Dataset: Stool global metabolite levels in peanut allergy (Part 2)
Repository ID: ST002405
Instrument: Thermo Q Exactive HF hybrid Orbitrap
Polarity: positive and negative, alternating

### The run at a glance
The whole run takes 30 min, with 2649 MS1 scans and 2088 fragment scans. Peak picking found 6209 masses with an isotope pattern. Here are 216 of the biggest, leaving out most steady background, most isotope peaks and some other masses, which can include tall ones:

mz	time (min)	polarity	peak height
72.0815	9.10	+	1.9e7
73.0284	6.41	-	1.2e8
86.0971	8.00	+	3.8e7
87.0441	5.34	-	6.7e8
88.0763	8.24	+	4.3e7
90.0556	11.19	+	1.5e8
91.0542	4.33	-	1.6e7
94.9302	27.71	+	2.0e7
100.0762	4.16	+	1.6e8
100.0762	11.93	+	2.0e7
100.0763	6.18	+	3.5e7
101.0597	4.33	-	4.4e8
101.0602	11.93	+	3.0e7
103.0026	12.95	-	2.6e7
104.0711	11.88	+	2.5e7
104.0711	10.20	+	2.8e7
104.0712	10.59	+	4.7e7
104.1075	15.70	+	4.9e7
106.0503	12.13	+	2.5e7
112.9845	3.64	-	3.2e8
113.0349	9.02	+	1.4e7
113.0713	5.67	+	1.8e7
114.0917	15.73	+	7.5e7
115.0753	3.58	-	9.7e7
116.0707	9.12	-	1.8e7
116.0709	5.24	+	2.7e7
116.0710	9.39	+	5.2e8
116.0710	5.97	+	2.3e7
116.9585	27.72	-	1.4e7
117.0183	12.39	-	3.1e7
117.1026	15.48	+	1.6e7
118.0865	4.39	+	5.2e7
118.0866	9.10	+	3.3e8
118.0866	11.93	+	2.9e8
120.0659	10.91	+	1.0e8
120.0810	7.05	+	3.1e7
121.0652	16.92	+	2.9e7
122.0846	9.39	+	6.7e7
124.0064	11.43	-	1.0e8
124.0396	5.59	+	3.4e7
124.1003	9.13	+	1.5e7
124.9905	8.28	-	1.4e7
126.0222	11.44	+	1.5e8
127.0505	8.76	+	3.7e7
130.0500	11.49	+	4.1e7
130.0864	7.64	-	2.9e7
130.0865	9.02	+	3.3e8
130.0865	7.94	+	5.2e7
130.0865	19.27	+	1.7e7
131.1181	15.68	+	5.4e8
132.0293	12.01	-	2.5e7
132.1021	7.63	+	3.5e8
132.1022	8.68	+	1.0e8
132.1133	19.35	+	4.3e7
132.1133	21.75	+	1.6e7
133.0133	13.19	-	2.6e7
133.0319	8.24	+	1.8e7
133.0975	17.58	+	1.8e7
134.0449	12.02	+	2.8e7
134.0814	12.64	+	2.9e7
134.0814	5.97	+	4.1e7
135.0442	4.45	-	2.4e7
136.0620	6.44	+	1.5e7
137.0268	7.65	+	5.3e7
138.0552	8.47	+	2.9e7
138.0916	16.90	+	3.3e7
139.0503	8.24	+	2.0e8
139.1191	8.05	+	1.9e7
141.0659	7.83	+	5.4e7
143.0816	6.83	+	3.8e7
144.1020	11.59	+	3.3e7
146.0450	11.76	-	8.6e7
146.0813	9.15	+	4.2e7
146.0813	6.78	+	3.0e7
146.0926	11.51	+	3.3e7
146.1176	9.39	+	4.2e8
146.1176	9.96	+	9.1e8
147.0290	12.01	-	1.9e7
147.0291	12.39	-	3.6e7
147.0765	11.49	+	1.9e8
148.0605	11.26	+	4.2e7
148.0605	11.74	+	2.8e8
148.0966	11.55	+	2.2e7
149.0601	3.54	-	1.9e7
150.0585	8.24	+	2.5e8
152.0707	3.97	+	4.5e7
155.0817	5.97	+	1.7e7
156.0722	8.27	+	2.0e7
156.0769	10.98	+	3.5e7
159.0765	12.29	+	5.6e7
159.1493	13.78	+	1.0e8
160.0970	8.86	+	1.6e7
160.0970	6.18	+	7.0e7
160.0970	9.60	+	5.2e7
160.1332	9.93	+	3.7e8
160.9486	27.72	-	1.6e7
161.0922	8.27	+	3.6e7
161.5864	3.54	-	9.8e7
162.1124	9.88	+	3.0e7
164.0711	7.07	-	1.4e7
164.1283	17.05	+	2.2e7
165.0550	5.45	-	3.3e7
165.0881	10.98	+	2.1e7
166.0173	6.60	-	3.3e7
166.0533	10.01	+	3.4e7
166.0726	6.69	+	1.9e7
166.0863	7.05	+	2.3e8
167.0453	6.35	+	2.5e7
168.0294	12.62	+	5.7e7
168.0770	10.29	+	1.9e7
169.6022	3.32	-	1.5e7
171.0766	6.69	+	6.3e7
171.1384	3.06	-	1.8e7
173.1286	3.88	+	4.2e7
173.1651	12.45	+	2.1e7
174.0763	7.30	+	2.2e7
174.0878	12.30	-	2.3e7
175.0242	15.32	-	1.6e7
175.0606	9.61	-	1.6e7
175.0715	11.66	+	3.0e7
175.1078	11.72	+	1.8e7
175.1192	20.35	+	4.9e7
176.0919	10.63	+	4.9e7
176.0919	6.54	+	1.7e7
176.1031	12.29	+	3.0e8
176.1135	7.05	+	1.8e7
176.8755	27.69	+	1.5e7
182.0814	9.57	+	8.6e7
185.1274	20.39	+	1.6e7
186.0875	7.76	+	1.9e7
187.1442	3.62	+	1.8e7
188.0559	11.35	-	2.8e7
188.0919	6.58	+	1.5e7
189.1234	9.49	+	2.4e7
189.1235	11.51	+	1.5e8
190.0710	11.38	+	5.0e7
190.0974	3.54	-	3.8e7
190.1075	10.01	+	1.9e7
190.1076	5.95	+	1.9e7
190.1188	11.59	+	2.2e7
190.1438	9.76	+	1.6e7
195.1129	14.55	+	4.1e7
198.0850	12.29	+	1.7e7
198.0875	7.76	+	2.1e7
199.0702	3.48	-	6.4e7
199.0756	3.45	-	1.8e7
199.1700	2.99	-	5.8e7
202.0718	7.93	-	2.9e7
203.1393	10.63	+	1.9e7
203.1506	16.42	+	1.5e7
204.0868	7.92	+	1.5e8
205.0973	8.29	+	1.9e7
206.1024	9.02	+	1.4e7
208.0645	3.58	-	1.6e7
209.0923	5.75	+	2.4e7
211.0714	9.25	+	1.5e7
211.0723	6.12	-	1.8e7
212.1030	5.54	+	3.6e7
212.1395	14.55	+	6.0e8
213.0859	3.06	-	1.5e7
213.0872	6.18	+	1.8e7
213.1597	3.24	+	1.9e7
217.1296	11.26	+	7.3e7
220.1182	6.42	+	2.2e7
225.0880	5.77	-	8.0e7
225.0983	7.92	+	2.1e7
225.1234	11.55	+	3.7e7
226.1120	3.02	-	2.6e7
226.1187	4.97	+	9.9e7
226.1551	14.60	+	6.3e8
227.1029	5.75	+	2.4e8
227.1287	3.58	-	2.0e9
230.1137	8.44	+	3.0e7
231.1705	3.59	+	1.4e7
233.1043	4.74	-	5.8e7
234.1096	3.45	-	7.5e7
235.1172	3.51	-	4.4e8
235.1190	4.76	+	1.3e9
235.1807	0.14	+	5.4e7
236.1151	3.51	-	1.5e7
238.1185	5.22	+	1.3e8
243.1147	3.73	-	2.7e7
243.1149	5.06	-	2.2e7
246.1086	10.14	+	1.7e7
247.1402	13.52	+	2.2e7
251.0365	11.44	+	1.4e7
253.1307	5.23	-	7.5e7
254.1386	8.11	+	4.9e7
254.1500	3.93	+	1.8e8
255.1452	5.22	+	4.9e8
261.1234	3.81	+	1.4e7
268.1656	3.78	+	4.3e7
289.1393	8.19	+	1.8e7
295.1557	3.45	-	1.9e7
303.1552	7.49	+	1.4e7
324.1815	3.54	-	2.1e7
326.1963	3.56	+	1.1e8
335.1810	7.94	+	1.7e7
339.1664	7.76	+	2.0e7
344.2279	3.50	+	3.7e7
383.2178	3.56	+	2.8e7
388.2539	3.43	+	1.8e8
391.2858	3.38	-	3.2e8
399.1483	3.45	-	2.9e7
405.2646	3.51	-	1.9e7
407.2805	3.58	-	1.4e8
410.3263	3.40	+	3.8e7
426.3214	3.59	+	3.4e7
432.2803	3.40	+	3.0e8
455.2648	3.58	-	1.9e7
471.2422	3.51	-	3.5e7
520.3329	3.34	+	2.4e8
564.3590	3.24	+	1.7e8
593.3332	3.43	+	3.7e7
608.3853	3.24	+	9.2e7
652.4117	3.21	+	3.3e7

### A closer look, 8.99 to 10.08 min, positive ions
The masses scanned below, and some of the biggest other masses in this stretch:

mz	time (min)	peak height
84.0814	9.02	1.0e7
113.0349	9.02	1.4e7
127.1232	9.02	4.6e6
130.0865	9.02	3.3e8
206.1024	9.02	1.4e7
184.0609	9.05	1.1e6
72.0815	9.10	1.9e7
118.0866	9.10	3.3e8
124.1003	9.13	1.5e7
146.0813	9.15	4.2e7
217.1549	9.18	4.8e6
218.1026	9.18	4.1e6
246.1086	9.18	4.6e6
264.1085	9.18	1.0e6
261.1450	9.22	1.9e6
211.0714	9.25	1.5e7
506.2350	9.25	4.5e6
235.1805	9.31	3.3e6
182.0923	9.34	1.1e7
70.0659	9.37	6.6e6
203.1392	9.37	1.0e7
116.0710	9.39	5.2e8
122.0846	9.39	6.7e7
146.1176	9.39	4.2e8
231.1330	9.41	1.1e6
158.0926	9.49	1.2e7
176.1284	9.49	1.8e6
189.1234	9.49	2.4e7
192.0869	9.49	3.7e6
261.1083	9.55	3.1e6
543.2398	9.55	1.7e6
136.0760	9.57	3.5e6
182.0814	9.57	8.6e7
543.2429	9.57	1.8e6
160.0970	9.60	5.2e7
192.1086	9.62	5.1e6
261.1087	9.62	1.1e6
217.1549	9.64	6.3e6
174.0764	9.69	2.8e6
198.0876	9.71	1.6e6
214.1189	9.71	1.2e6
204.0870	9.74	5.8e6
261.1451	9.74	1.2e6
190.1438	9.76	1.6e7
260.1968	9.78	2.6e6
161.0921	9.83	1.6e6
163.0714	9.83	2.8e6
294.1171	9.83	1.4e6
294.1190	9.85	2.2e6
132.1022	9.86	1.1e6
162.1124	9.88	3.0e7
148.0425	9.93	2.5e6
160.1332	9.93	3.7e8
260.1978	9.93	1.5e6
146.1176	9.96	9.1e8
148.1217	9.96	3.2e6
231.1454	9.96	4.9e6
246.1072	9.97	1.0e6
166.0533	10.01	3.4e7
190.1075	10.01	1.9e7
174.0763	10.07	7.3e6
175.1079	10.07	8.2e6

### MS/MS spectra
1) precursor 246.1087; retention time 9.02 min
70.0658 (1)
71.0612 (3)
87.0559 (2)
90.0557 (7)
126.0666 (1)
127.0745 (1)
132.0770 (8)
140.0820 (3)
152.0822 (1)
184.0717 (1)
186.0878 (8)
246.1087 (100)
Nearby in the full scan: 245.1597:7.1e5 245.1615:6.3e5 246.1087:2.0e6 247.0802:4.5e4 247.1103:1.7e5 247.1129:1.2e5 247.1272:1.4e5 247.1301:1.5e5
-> Best ion formula, uncertain: C9H16N3O5+. Estimated probability 0.54.
Annotated peaks:
- 246.1087 C9H16N3O5+ (precursor)
- 186.0878 C7H12N3O3+
- 184.0717 C7H10N3O3+
- 152.0822 C7H10N3O+
- 140.0820 C6H10N3O+
- 132.0770 C4H10N3O2+
- 126.0666 C5H8N3O+
- 90.0557 C3H8NO2+
- 87.0559 C3H7N2O+
- 71.0612 C3H7N2+
- 70.0658 C4H8N+
Candidates for C9H15N3O5 [M+H]+, with the chance of each:
- CN(CC(=O)O)C(=N)NCCCC(=O)C(=O)O (in silico) (18%)
- something else (82%)

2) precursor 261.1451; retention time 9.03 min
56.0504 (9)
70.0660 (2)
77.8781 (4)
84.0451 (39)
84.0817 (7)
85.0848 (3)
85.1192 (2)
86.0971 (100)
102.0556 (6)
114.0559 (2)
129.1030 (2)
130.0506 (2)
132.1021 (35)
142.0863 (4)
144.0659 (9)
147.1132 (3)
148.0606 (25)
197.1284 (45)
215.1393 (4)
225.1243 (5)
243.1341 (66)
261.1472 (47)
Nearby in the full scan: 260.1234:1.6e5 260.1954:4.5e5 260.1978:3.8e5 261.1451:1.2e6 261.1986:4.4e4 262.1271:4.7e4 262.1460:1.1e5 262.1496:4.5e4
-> Likely formula C11H20N2O5 ([M+H]+, ion C11H21N2O5+). Estimated probability 0.96. Class: Carboxylic acids and derivatives.
Annotated peaks:
- 261.1472 C11H21N2O5+ (precursor)
- 243.1341 C11H19N2O4+
- 225.1243 C11H17N2O3+
- 215.1393 C10H19N2O3+
- 197.1284 C10H17N2O2+
- 148.0606 C5H10NO4+
- 144.0659 C6H10NO3+
- 142.0863 C7H12NO2+
- 132.1021 C6H14NO2+
- 102.0556 C4H8NO2+
- 86.0971 C5H12N+
- 84.0817 C5H10N+
- 84.0451 C4H6NO+
- 56.0504 C3H6N+
Candidates for C11H20N2O5 [M+H]+, with the chance of each:
- Glu-Leu, CC(C)CC(NC(=O)C(N)CCC(=O)O)C(=O)O (19%)
- glutamylisoleucine, CCC(C)C(NC(=O)C(N)CCC(=O)O)C(=O)O (10%)
- something else (71%)

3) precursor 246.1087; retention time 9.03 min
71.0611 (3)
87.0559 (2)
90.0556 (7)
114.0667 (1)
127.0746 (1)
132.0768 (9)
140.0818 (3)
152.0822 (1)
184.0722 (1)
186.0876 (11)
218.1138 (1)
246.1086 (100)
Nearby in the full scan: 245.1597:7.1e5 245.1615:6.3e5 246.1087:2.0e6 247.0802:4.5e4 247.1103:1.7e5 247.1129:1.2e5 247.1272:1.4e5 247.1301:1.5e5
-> Best ion formula, uncertain: C9H16N3O5+. Estimated probability 0.54.
Annotated peaks:
- 246.1086 C9H16N3O5+ (precursor)
- 218.1138 C8H16N3O4+
- 186.0876 C7H12N3O3+
- 152.0822 C7H10N3O+
- 140.0818 C6H10N3O+
- 132.0768 C4H10N3O2+
- 114.0667 C4H8N3O+
- 90.0556 C3H8NO2+
- 87.0559 C3H7N2O+
- 71.0611 C3H7N2+
Candidates for C9H15N3O5 [M+H]+, with the chance of each:
- CN(CC(=O)O)C(=N)NCCCC(=O)C(=O)O (in silico) (18%)
- something else (82%)

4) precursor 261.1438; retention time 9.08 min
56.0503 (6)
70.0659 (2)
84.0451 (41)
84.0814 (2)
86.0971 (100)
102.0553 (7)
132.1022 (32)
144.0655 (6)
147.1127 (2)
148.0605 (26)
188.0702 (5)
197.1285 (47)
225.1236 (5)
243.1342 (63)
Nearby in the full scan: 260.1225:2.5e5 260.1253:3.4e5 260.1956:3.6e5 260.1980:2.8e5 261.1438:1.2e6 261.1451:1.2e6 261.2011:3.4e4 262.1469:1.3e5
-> Likely formula C11H20N2O5 ([M+H]+, ion C11H21N2O5+). Estimated probability 0.96.
Annotated peaks:
- 243.1342 C11H19N2O4+
- 225.1236 C11H17N2O3+
- 197.1285 C10H17N2O2+
- 148.0605 C5H10NO4+
- 144.0655 C6H10NO3+
- 132.1022 C6H14NO2+
- 102.0553 C4H8NO2+
- 86.0971 C5H12N+
- 84.0451 C4H6NO+
- 56.0503 C3H6N+
Candidates for C11H20N2O5 [M+H]+, with the chance of each:
- glutamylisoleucine, CCC(C)C(NC(=O)C(N)CCC(=O)O)C(=O)O (43%)
- Glu-Leu, CC(C)CC(NC(=O)C(N)CCC(=O)O)C(=O)O (3%)
- gamma-Glu-Ile, CCC(C)C(NC(=O)CCC(N)C(=O)O)C(=O)O (3%)
- something else (51%)

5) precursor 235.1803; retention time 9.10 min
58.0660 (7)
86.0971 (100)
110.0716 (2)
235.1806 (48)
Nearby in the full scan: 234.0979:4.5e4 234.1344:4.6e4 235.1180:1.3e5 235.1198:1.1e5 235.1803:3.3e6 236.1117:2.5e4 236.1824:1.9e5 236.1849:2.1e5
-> Likely formula C14H22N2O ([M+H]+, ion C14H23N2O+). Estimated probability 0.99.
Annotated peaks:
- 235.1806 C14H23N2O+ (precursor)
- 86.0971 C5H12N+
- 58.0660 C3H8N+

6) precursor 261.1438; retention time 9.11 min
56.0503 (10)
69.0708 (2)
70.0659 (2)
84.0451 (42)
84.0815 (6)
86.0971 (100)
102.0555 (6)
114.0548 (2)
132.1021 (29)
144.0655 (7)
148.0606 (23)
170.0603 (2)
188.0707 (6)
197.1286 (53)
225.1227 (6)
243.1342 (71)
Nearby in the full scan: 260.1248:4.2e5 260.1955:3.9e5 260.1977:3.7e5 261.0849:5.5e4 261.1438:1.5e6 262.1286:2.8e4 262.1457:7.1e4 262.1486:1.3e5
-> Likely formula C11H20N2O5 ([M+H]+, ion C11H21N2O5+). Estimated probability 0.96.
Annotated peaks:
- 243.1342 C11H19N2O4+
- 197.1286 C10H17N2O2+
- 148.0606 C5H10NO4+
- 144.0655 C6H10NO3+
- 132.1021 C6H14NO2+
- 102.0555 C4H8NO2+
- 86.0971 C5H12N+
- 84.0815 C5H10N+
- 84.0451 C4H6NO+
- 56.0503 C3H6N+
Candidates for C11H20N2O5 [M+H]+, with the chance of each:
- glutamylisoleucine, CCC(C)C(NC(=O)C(N)CCC(=O)O)C(=O)O (43%)
- Glu-Leu, CC(C)CC(NC(=O)C(N)CCC(=O)O)C(=O)O (3%)
- gamma-Glu-Ile, CCC(C)C(NC(=O)CCC(N)C(=O)O)C(=O)O (3%)
- something else (51%)

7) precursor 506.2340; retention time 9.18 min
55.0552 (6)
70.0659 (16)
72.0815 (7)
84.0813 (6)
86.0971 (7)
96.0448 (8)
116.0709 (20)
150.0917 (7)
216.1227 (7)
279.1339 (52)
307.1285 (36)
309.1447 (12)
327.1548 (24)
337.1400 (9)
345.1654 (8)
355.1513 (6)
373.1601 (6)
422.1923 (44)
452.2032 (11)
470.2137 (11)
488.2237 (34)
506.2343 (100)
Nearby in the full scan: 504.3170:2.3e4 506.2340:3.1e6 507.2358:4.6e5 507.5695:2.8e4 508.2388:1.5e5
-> Precursor loses H2O to 488.2237, 2 H2O to 470.2137, 3 H2O to 452.2032. Small ions: 150.0917 C9H12NO+, 116.0709 C5H10NO2+, 96.0448 C5H6NO+, 86.0971 C5H12N+, 84.0813 C5H10N+, 72.0815 C4H10N+, 70.0659 C4H8N+. Often a marker: 70.0659 (proline immonium); isomers are possible.

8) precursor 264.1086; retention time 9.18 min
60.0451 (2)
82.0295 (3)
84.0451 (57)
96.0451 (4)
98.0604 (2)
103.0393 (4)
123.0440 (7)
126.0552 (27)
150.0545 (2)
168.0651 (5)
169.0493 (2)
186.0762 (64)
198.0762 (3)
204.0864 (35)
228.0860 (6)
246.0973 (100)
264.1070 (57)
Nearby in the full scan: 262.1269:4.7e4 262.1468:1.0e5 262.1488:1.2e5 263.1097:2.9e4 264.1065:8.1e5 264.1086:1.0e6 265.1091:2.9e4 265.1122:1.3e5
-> Likely formula C10H17NO7 ([M+H]+, ion C10H18NO7+). Estimated probability 0.84.
Annotated peaks:
- 264.1070 C10H18NO7+ (precursor)
- 246.0973 C10H16NO6+
- 204.0864 C8H14NO5+
- 186.0762 C8H12NO4+
- 168.0651 C8H10NO3+
- 126.0552 C6H8NO2+
- 123.0440 C7H7O2+
- 103.0393 C4H7O3+
- 96.0451 C5H6NO+
- 84.0451 C4H6NO+

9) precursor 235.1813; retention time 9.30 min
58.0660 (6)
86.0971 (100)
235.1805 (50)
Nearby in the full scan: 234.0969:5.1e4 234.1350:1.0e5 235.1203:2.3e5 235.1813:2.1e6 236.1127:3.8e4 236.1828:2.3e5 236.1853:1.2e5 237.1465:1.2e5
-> Likely formula C14H22N2O ([M+H]+, ion C14H23N2O+). Estimated probability 0.99.
Annotated peaks:
- 235.1805 C14H23N2O+ (precursor)
- 86.0971 C5H12N+
- 58.0660 C3H8N+

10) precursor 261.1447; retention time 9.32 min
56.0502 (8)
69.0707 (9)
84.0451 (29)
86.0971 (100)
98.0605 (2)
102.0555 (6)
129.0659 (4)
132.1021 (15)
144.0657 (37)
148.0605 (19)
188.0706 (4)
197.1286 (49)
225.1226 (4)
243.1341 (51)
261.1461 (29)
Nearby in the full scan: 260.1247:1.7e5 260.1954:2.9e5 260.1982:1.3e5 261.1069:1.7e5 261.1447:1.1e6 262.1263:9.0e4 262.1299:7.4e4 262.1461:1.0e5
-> Likely formula C11H20N2O5 ([M+H]+, ion C11H21N2O5+). Estimated probability 0.95.
Annotated peaks:
- 261.1461 C11H21N2O5+ (precursor)
- 243.1341 C11H19N2O4+
- 197.1286 C10H17N2O2+
- 148.0605 C5H10NO4+
- 144.0657 C6H10NO3+
- 132.1021 C6H14NO2+
- 129.0659 C5H9N2O2+
- 102.0555 C4H8NO2+
- 86.0971 C5H12N+
- 84.0451 C4H6NO+
- 69.0707 C5H9+
- 56.0502 C3H6N+
Candidates for C11H20N2O5 [M+H]+, with the chance of each:
- glutamylisoleucine, CCC(C)C(NC(=O)C(N)CCC(=O)O)C(=O)O (43%)
- Glu-Leu, CC(C)CC(NC(=O)C(N)CCC(=O)O)C(=O)O (3%)
- gamma-Glu-Ile, CCC(C)C(NC(=O)CCC(N)C(=O)O)C(=O)O (3%)
- something else (51%)

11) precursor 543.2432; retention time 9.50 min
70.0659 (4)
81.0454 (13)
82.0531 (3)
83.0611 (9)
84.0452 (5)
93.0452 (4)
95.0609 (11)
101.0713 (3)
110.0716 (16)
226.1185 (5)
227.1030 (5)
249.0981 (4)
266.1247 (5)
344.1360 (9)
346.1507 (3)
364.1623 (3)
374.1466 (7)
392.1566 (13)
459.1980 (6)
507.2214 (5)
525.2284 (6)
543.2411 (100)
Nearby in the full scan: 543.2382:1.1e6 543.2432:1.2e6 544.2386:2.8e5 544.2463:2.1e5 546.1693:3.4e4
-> Likely formula C22H34N6O10 ([M+H]+, ion C22H35N6O10+). Estimated probability 0.86.
Annotated peaks:
- 543.2411 C22H35N6O10+ (precursor)
- 507.2214 C22H31N6O8+
- 374.1466 C16H24NO9+
- 344.1360 C15H22NO8+
- 227.1030 C10H15N2O4+
- 226.1185 C10H16N3O3+
- 110.0716 C5H8N3+
- 101.0713 C4H9N2O+
- 95.0609 C5H7N2+
- 93.0452 C5H5N2+
- 84.0452 C4H6NO+
- 83.0611 C4H7N2+
- 81.0454 C4H5N2+
- 70.0659 C4H8N+
Candidates for C22H34N6O10 [M+H]+, with the chance of each:
- NC(=O)CCC(NC(=O)C(Cc1cnc[nH]1)NCC(=O)C(O)C(O)C(O)CO)C(=O)N1CCCC1C(=O)O (in silico) (21%)
- something else (79%)

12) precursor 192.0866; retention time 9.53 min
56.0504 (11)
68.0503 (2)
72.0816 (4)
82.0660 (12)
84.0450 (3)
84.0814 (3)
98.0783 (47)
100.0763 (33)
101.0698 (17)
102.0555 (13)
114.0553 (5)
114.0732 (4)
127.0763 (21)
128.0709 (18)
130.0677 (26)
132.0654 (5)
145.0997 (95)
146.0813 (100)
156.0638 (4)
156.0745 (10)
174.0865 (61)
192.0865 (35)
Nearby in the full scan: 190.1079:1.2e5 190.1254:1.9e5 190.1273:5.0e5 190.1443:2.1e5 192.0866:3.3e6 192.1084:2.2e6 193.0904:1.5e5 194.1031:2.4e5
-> Likely formula C7H13NO5 ([M+H]+, ion C7H14NO5+). Some main peaks are unassigned, so the spectrum may be mixed.

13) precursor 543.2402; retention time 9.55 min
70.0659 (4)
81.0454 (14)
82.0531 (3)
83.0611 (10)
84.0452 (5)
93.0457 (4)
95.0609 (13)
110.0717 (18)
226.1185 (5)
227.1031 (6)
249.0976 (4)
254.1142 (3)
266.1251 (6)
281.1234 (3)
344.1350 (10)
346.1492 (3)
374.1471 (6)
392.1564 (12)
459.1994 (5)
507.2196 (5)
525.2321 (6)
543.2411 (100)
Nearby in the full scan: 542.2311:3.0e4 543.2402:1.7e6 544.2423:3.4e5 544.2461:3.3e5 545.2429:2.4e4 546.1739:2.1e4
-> Likely formula C22H34N6O10 ([M+H]+, ion C22H35N6O10+). Estimated probability 0.86.
Annotated peaks:
- 543.2411 C22H35N6O10+ (precursor)
- 525.2321 C22H33N6O9+
- 507.2196 C22H31N6O8+
- 374.1471 C16H24NO9+
- 344.1350 C15H22NO8+
- 281.1234 C11H21O8+
- 254.1142 C11H16N3O4+
- 227.1031 C10H15N2O4+
- 226.1185 C10H16N3O3+
- 110.0717 C5H8N3+
- 95.0609 C5H7N2+
- 93.0457 C5H5N2+
- 84.0452 C4H6NO+
- 83.0611 C4H7N2+
- 81.0454 C4H5N2+
- 70.0659 C4H8N+
Candidates for C22H34N6O10 [M+H]+, with the chance of each:
- NC(=O)CCC(NC(=O)C(Cc1cnc[nH]1)NCC(=O)C(O)C(O)C(O)CO)C(=O)N1CCCC1C(=O)O (in silico) (21%)
- something else (79%)

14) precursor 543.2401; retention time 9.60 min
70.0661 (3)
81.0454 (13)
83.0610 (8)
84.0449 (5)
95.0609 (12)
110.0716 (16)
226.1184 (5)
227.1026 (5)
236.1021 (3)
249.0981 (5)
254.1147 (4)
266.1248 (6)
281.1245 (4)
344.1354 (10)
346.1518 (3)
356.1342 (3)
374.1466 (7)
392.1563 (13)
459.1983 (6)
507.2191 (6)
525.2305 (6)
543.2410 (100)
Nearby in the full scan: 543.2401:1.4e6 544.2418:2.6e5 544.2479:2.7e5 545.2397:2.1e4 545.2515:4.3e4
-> Likely formula C22H34N6O10 ([M+H]+, ion C22H35N6O10+). Estimated probability 0.86.
Annotated peaks:
- 543.2410 C22H35N6O10+ (precursor)
- 525.2305 C22H33N6O9+
- 507.2191 C22H31N6O8+
- 374.1466 C16H24NO9+
- 356.1342 C16H22NO8+
- 344.1354 C15H22NO8+
- 254.1147 C11H16N3O4+
- 236.1021 C9H12N6O2+•
- 227.1026 C10H15N2O4+
- 226.1184 C10H16N3O3+
- 110.0716 C5H8N3+
- 95.0609 C5H7N2+
- 84.0449 C4H6NO+
- 83.0610 C4H7N2+
- 81.0454 C4H5N2+
- 70.0661 C4H8N+
Candidates for C22H34N6O10 [M+H]+, with the chance of each:
- NC(=O)CCC(NC(=O)C(Cc1cnc[nH]1)NCC(=O)C(O)C(O)C(O)CO)C(=O)N1CCCC1C(=O)O (in silico) (21%)
- something else (79%)

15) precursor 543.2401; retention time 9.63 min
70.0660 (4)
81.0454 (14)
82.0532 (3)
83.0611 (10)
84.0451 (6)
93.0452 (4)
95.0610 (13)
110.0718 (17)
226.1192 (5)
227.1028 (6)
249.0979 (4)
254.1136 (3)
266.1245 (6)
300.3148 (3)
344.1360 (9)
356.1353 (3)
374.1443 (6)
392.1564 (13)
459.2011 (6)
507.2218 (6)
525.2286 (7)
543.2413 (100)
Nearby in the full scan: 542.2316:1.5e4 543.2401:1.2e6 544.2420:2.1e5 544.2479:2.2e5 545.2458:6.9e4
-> Likely formula C22H34N6O10 ([M+H]+, ion C22H35N6O10+). Estimated probability 0.86.
Annotated peaks:
- 543.2413 C22H35N6O10+ (precursor)
- 507.2218 C22H31N6O8+
- 459.2011 C21H27N6O6+
- 374.1443 C16H24NO9+
- 356.1353 C16H22NO8+
- 344.1360 C15H22NO8+
- 254.1136 C11H16N3O4+
- 227.1028 C10H15N2O4+
- 226.1192 C10H16N3O3+
- 110.0718 C5H8N3+
- 95.0610 C5H7N2+
- 93.0452 C5H5N2+
- 84.0451 C4H6NO+
- 83.0611 C4H7N2+
- 81.0454 C4H5N2+
- 70.0660 C4H8N+
Candidates for C22H34N6O10 [M+H]+, with the chance of each:
- NC(=O)CCC(NC(=O)C(Cc1cnc[nH]1)NCC(=O)C(O)C(O)C(O)CO)C(=O)N1CCCC1C(=O)O (in silico) (21%)
- something else (79%)

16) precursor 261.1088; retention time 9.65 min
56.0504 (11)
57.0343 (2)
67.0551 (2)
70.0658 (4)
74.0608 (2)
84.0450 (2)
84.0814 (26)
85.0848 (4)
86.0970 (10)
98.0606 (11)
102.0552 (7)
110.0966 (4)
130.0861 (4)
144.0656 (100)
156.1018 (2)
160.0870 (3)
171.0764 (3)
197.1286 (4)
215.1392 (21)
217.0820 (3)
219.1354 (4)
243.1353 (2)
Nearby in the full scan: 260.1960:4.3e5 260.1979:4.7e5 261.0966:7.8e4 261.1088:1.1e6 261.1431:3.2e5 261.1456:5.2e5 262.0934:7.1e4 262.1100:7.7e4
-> Likely formula C10H16N2O6 ([M+H]+, ion C10H17N2O6+). Estimated probability 0.84.
Annotated peaks:
- 144.0656 C6H10NO3+
- 110.0966 C7H12N+
- 102.0552 C4H8NO2+
- 98.0606 C5H8NO+
- 86.0970 C5H12N+
- 84.0814 C5H10N+
- 56.0504 C3H6N+

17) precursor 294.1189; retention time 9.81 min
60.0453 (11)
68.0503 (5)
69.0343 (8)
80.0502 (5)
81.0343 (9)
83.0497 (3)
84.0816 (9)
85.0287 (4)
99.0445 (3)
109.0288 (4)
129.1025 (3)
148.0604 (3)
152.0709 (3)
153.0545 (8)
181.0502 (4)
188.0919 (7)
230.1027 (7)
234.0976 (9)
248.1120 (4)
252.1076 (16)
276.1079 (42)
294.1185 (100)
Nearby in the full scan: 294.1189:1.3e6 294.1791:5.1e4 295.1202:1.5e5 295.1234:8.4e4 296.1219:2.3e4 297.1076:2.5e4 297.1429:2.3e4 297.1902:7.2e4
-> Likely formula C11H19NO8 ([M+H]+, ion C11H20NO8+). Estimated probability 0.98.
Annotated peaks:
- 294.1185 C11H20NO8+ (precursor)
- 276.1079 C11H18NO7+
- 252.1076 C9H18NO7+
- 234.0976 C9H16NO6+
- 230.1027 C10H16NO5+
- 188.0919 C8H14NO4+
- 181.0502 C9H9O4+
- 153.0545 C8H9O3+
- 152.0709 C8H10NO2+
- 148.0604 C5H10NO4+
- 109.0288 C6H5O2+
- 99.0445 C5H7O2+
- 85.0287 C4H5O2+
- 84.0816 C5H10N+
- 83.0497 C5H7O+
- 81.0343 C5H5O+
- 80.0502 C5H6N+
- 69.0343 C4H5O+
- 68.0503 C4H6N+
- 60.0453 C2H6NO+

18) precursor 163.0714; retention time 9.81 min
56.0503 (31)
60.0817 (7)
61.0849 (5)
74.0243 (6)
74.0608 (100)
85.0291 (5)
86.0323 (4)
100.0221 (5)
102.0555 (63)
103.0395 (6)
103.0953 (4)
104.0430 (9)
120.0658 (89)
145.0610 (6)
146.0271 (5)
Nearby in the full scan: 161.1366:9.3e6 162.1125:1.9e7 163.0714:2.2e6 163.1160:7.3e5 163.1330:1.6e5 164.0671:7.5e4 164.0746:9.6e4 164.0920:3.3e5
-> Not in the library, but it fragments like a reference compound (CC(O)=NC(C(=O)O)C(C)O) offset by +0.9952 = +N -CH. Likely C5H10N2O4, observed as [M+H]+. Treat the relationship as a lead only.
Annotated peaks:
- 145.0610 C5H9N2O3+
- 120.0658 C4H10NO3+
- 102.0555 C4H8NO2+
- 74.0608 C3H8NO+
- 56.0503 C3H6N+

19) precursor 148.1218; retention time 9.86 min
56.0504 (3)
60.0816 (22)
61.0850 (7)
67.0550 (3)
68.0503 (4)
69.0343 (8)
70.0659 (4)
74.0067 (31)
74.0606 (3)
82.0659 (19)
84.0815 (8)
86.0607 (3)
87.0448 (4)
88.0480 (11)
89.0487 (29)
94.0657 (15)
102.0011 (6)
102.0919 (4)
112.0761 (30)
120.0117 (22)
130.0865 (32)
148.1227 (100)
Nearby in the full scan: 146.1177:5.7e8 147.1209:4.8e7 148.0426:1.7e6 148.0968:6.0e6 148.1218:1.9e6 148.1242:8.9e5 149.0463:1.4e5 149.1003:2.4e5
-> Precursor loses C3H9N to 89.0487. Small ions: 102.0919 C5H12NO+, 74.0606 C3H8NO+. The spectrum may be mixed.

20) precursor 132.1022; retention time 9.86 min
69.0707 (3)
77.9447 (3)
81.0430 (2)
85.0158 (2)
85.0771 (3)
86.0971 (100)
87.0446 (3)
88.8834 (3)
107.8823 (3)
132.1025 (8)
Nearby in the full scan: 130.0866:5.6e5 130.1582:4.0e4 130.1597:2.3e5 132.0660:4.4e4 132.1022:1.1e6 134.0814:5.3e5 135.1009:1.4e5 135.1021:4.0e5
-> Composition C6H14NO2+; not identified further. May be an in-source fragment. Estimated probability 0.99.
Annotated peaks:
- 132.1025 C6H14NO2+ (precursor)
- 86.0971 C5H12N+

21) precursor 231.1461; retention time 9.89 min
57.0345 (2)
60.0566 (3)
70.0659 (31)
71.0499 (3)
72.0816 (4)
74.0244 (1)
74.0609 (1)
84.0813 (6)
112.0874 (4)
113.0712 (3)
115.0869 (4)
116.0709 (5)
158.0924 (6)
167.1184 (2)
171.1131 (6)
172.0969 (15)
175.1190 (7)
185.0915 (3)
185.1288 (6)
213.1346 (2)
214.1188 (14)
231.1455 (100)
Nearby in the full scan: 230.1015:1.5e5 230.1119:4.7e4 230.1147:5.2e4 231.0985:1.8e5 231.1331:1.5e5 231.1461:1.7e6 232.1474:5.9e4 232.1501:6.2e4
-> Likely formula C9H18N4O3 ([M+H]+, ion C9H19N4O3+). Estimated probability 0.96.
Annotated peaks:
- 231.1455 C9H19N4O3+ (precursor)
- 214.1188 C9H16N3O3+
- 213.1346 C9H17N4O2+
- 185.0915 C8H13N2O3+
- 175.1190 C6H15N4O2+
- 172.0969 C8H14NO3+
- 171.1131 C8H15N2O2+
- 158.0924 C6H12N3O2+
- 116.0709 C5H10NO2+
- 115.0869 C5H11N2O+
- 113.0712 C5H9N2O+
- 112.0874 C5H10N3+
- 84.0813 C5H10N+
- 72.0816 C4H10N+
- 71.0499 C4H7O+
- 70.0659 C4H8N+
- 57.0345 C3H5O+

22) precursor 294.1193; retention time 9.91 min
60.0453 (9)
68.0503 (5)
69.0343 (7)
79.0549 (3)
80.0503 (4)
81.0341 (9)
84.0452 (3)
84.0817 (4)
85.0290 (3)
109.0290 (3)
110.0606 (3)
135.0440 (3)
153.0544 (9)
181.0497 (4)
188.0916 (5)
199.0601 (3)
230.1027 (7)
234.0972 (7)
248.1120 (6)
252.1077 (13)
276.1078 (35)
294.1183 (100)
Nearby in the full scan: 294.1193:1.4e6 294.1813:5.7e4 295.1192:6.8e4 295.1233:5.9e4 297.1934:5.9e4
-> Likely formula C11H19NO8 ([M+H]+, ion C11H20NO8+). Estimated probability 0.98.
Annotated peaks:
- 294.1183 C11H20NO8+ (precursor)
- 276.1078 C11H18NO7+
- 252.1077 C9H18NO7+
- 234.0972 C9H16NO6+
- 230.1027 C10H16NO5+
- 199.0601 C9H11O5+
- 188.0916 C8H14NO4+
- 181.0497 C9H9O4+
- 153.0544 C8H9O3+
- 135.0440 C8H7O2+
- 110.0606 C6H8NO+
- 109.0290 C6H5O2+
- 85.0290 C4H5O2+
- 84.0817 C5H10N+
- 84.0452 C4H6NO+
- 81.0341 C5H5O+
- 80.0503 C5H6N+
- 79.0549 C6H7+
- 69.0343 C4H5O+
- 68.0503 C4H6N+
- 60.0453 C2H6NO+

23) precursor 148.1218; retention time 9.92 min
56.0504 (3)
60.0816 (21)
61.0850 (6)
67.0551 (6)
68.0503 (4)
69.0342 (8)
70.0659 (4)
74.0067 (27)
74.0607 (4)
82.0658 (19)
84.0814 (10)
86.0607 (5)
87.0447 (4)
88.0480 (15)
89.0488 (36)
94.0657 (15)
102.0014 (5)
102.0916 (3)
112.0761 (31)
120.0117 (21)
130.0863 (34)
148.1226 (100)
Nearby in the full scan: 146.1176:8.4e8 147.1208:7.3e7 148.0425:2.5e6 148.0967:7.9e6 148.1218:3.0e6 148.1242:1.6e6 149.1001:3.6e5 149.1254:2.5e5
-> Precursor loses C3H9N to 89.0488. Small ions: 102.0916 C5H12NO+, 74.0607 C3H8NO+. The spectrum may be mixed.

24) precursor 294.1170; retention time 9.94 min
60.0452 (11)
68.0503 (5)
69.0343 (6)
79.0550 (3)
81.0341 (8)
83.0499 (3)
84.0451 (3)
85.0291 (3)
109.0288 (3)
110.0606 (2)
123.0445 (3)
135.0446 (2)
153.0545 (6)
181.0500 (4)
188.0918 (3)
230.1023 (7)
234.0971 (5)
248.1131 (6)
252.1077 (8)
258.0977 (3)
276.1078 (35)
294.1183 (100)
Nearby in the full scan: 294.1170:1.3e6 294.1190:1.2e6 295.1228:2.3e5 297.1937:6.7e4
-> Best ion formula, uncertain: C11H20NO8+. Estimated probability 0.79.
Annotated peaks:
- 294.1183 C11H20NO8+ (precursor)
- 276.1078 C11H18NO7+
- 258.0977 C11H16NO6+
- 252.1077 C9H18NO7+
- 248.1131 C10H18NO6+
- 234.0971 C9H16NO6+
- 230.1023 C10H16NO5+
- 188.0918 C8H14NO4+
- 181.0500 C9H9O4+
- 153.0545 C8H9O3+
- 135.0446 C8H7O2+
- 123.0445 C7H7O2+
- 110.0606 C6H8NO+
- 109.0288 C6H5O2+
- 85.0291 C4H5O2+
- 84.0451 C4H6NO+
- 83.0499 C5H7O+
- 81.0341 C5H5O+
- 79.0550 C6H7+
- 69.0343 C4H5O+
- 68.0503 C4H6N+
- 60.0452 C2H6NO+

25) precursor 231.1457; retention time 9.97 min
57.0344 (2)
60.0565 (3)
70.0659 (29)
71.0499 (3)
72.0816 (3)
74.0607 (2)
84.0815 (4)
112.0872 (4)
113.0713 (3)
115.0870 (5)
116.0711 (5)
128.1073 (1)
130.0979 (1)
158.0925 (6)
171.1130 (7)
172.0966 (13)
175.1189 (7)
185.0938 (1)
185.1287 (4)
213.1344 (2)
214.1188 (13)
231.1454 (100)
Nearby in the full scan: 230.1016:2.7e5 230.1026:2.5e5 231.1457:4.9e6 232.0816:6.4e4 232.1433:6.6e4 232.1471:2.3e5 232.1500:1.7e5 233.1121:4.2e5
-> Likely formula C9H18N4O3 ([M+H]+, ion C9H19N4O3+). Estimated probability 0.96. Class: Carboxylic acids and derivatives.
Annotated peaks:
- 231.1454 C9H19N4O3+ (precursor)
- 214.1188 C9H16N3O3+
- 213.1344 C9H17N4O2+
- 175.1189 C6H15N4O2+
- 172.0966 C8H14NO3+
- 171.1130 C8H15N2O2+
- 158.0925 C6H12N3O2+
- 128.1073 C7H14NO+
- 116.0711 C5H10NO2+
- 115.0870 C5H11N2O+
- 113.0713 C5H9N2O+
- 112.0872 C5H10N3+
- 84.0815 C5H10N+
- 74.0607 C3H8NO+
- 72.0816 C4H10N+
- 71.0499 C4H7O+
- 70.0659 C4H8N+
- 57.0344 C3H5O+

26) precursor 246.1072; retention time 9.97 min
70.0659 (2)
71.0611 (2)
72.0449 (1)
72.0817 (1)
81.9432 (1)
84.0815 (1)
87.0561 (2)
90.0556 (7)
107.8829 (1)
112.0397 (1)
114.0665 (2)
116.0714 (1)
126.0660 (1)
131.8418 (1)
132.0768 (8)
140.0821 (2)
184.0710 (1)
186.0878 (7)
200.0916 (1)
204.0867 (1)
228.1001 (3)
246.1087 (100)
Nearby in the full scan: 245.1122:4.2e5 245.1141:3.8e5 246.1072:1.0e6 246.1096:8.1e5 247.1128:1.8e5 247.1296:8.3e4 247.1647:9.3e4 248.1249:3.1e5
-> Best ion formula, uncertain: C9H16N3O5+. Estimated probability 0.54.
Annotated peaks:
- 246.1087 C9H16N3O5+ (precursor)
- 204.0867 C8H14NO5+
- 186.0878 C7H12N3O3+
- 140.0821 C6H10N3O+
- 132.0768 C4H10N3O2+
- 126.0660 C5H8N3O+
- 116.0714 C5H10NO2+
- 114.0665 C4H8N3O+
- 112.0397 C5H6NO2+
- 90.0556 C3H8NO2+
- 87.0561 C3H7N2O+
- 84.0815 C5H10N+
- 72.0817 C4H10N+
- 72.0449 C3H6NO+
- 71.0611 C3H7N2+
- 70.0659 C4H8N+
Candidates for C9H15N3O5 [M+H]+, with the chance of each:
- CN(CC(=O)O)C(=N)NCCCC(=O)C(=O)O (in silico) (18%)
- something else (82%)

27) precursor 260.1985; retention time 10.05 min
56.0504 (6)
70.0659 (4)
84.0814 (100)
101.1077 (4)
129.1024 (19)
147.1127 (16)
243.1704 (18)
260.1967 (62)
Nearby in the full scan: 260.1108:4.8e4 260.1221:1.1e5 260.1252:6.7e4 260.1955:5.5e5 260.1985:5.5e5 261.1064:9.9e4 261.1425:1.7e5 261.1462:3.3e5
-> C12H25N3O3, seen as [M+H]+. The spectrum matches H-Lys-Leu-OH, CC(C)CC(NC(=O)C(N)CCCCN)C(=O)O (MSI level 2). No standard was run, so an isomer is possible.
Annotated peaks:
- 260.1967 C12H26N3O3+ (precursor)
- 243.1704 C12H23N2O3+
- 147.1127 C6H15N2O2+
- 129.1024 C6H13N2O+
- 101.1077 C5H13N2+
- 84.0814 C5H10N+
- 56.0504 C3H6N+

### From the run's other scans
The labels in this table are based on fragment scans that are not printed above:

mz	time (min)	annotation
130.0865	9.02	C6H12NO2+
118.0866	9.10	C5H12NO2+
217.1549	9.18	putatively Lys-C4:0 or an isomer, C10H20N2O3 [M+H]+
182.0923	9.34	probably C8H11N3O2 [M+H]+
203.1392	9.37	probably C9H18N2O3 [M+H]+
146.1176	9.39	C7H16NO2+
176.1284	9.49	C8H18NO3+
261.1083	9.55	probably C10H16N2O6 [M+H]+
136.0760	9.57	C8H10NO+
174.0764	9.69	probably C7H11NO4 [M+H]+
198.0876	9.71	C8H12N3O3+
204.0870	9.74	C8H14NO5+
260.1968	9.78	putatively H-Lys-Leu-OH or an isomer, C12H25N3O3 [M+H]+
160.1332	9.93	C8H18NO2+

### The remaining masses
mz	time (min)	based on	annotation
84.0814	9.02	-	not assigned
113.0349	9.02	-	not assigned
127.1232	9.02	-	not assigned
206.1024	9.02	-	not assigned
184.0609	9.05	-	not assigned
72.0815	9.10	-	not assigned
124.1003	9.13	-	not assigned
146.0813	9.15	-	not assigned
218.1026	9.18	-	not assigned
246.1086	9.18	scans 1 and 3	tentatively C9H16N3O5+
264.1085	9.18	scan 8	probably C10H17NO7 [M+H]+
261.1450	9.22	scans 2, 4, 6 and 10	probably C11H20N2O5 [M+H]+
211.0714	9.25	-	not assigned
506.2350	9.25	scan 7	not assigned
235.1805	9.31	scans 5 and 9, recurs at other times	probably C14H22N2O [M+H]+ (perhaps background, or a peak's tail)
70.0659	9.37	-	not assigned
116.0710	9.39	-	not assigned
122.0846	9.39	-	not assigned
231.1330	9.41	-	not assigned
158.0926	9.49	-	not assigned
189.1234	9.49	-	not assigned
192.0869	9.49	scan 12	probably C7H13NO5 [M+H]+ (the spectrum may be mixed)
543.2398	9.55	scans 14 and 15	probably C22H34N6O10 [M+H]+
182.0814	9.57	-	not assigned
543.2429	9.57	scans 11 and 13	probably C22H34N6O10 [M+H]+
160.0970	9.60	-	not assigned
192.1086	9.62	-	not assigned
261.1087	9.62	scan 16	probably C10H16N2O6 [M+H]+
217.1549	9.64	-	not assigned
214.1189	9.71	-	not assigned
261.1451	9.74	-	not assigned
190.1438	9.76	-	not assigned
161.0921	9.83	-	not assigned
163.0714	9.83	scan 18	probably C5H10N2O4 [M+H]+
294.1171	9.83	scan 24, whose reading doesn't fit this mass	not assigned
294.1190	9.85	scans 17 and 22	probably C11H19NO8 [M+H]+
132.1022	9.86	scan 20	C6H14NO2+
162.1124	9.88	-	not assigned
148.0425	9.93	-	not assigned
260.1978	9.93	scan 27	putatively H-Lys-Leu-OH or an isomer, C12H25N3O3 [M+H]+
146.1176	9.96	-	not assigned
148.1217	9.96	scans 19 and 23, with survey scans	probably an isotope peak of 146.1176
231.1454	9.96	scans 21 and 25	probably C9H18N4O3 [M+H]+
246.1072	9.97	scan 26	tentatively C9H16N3O5+
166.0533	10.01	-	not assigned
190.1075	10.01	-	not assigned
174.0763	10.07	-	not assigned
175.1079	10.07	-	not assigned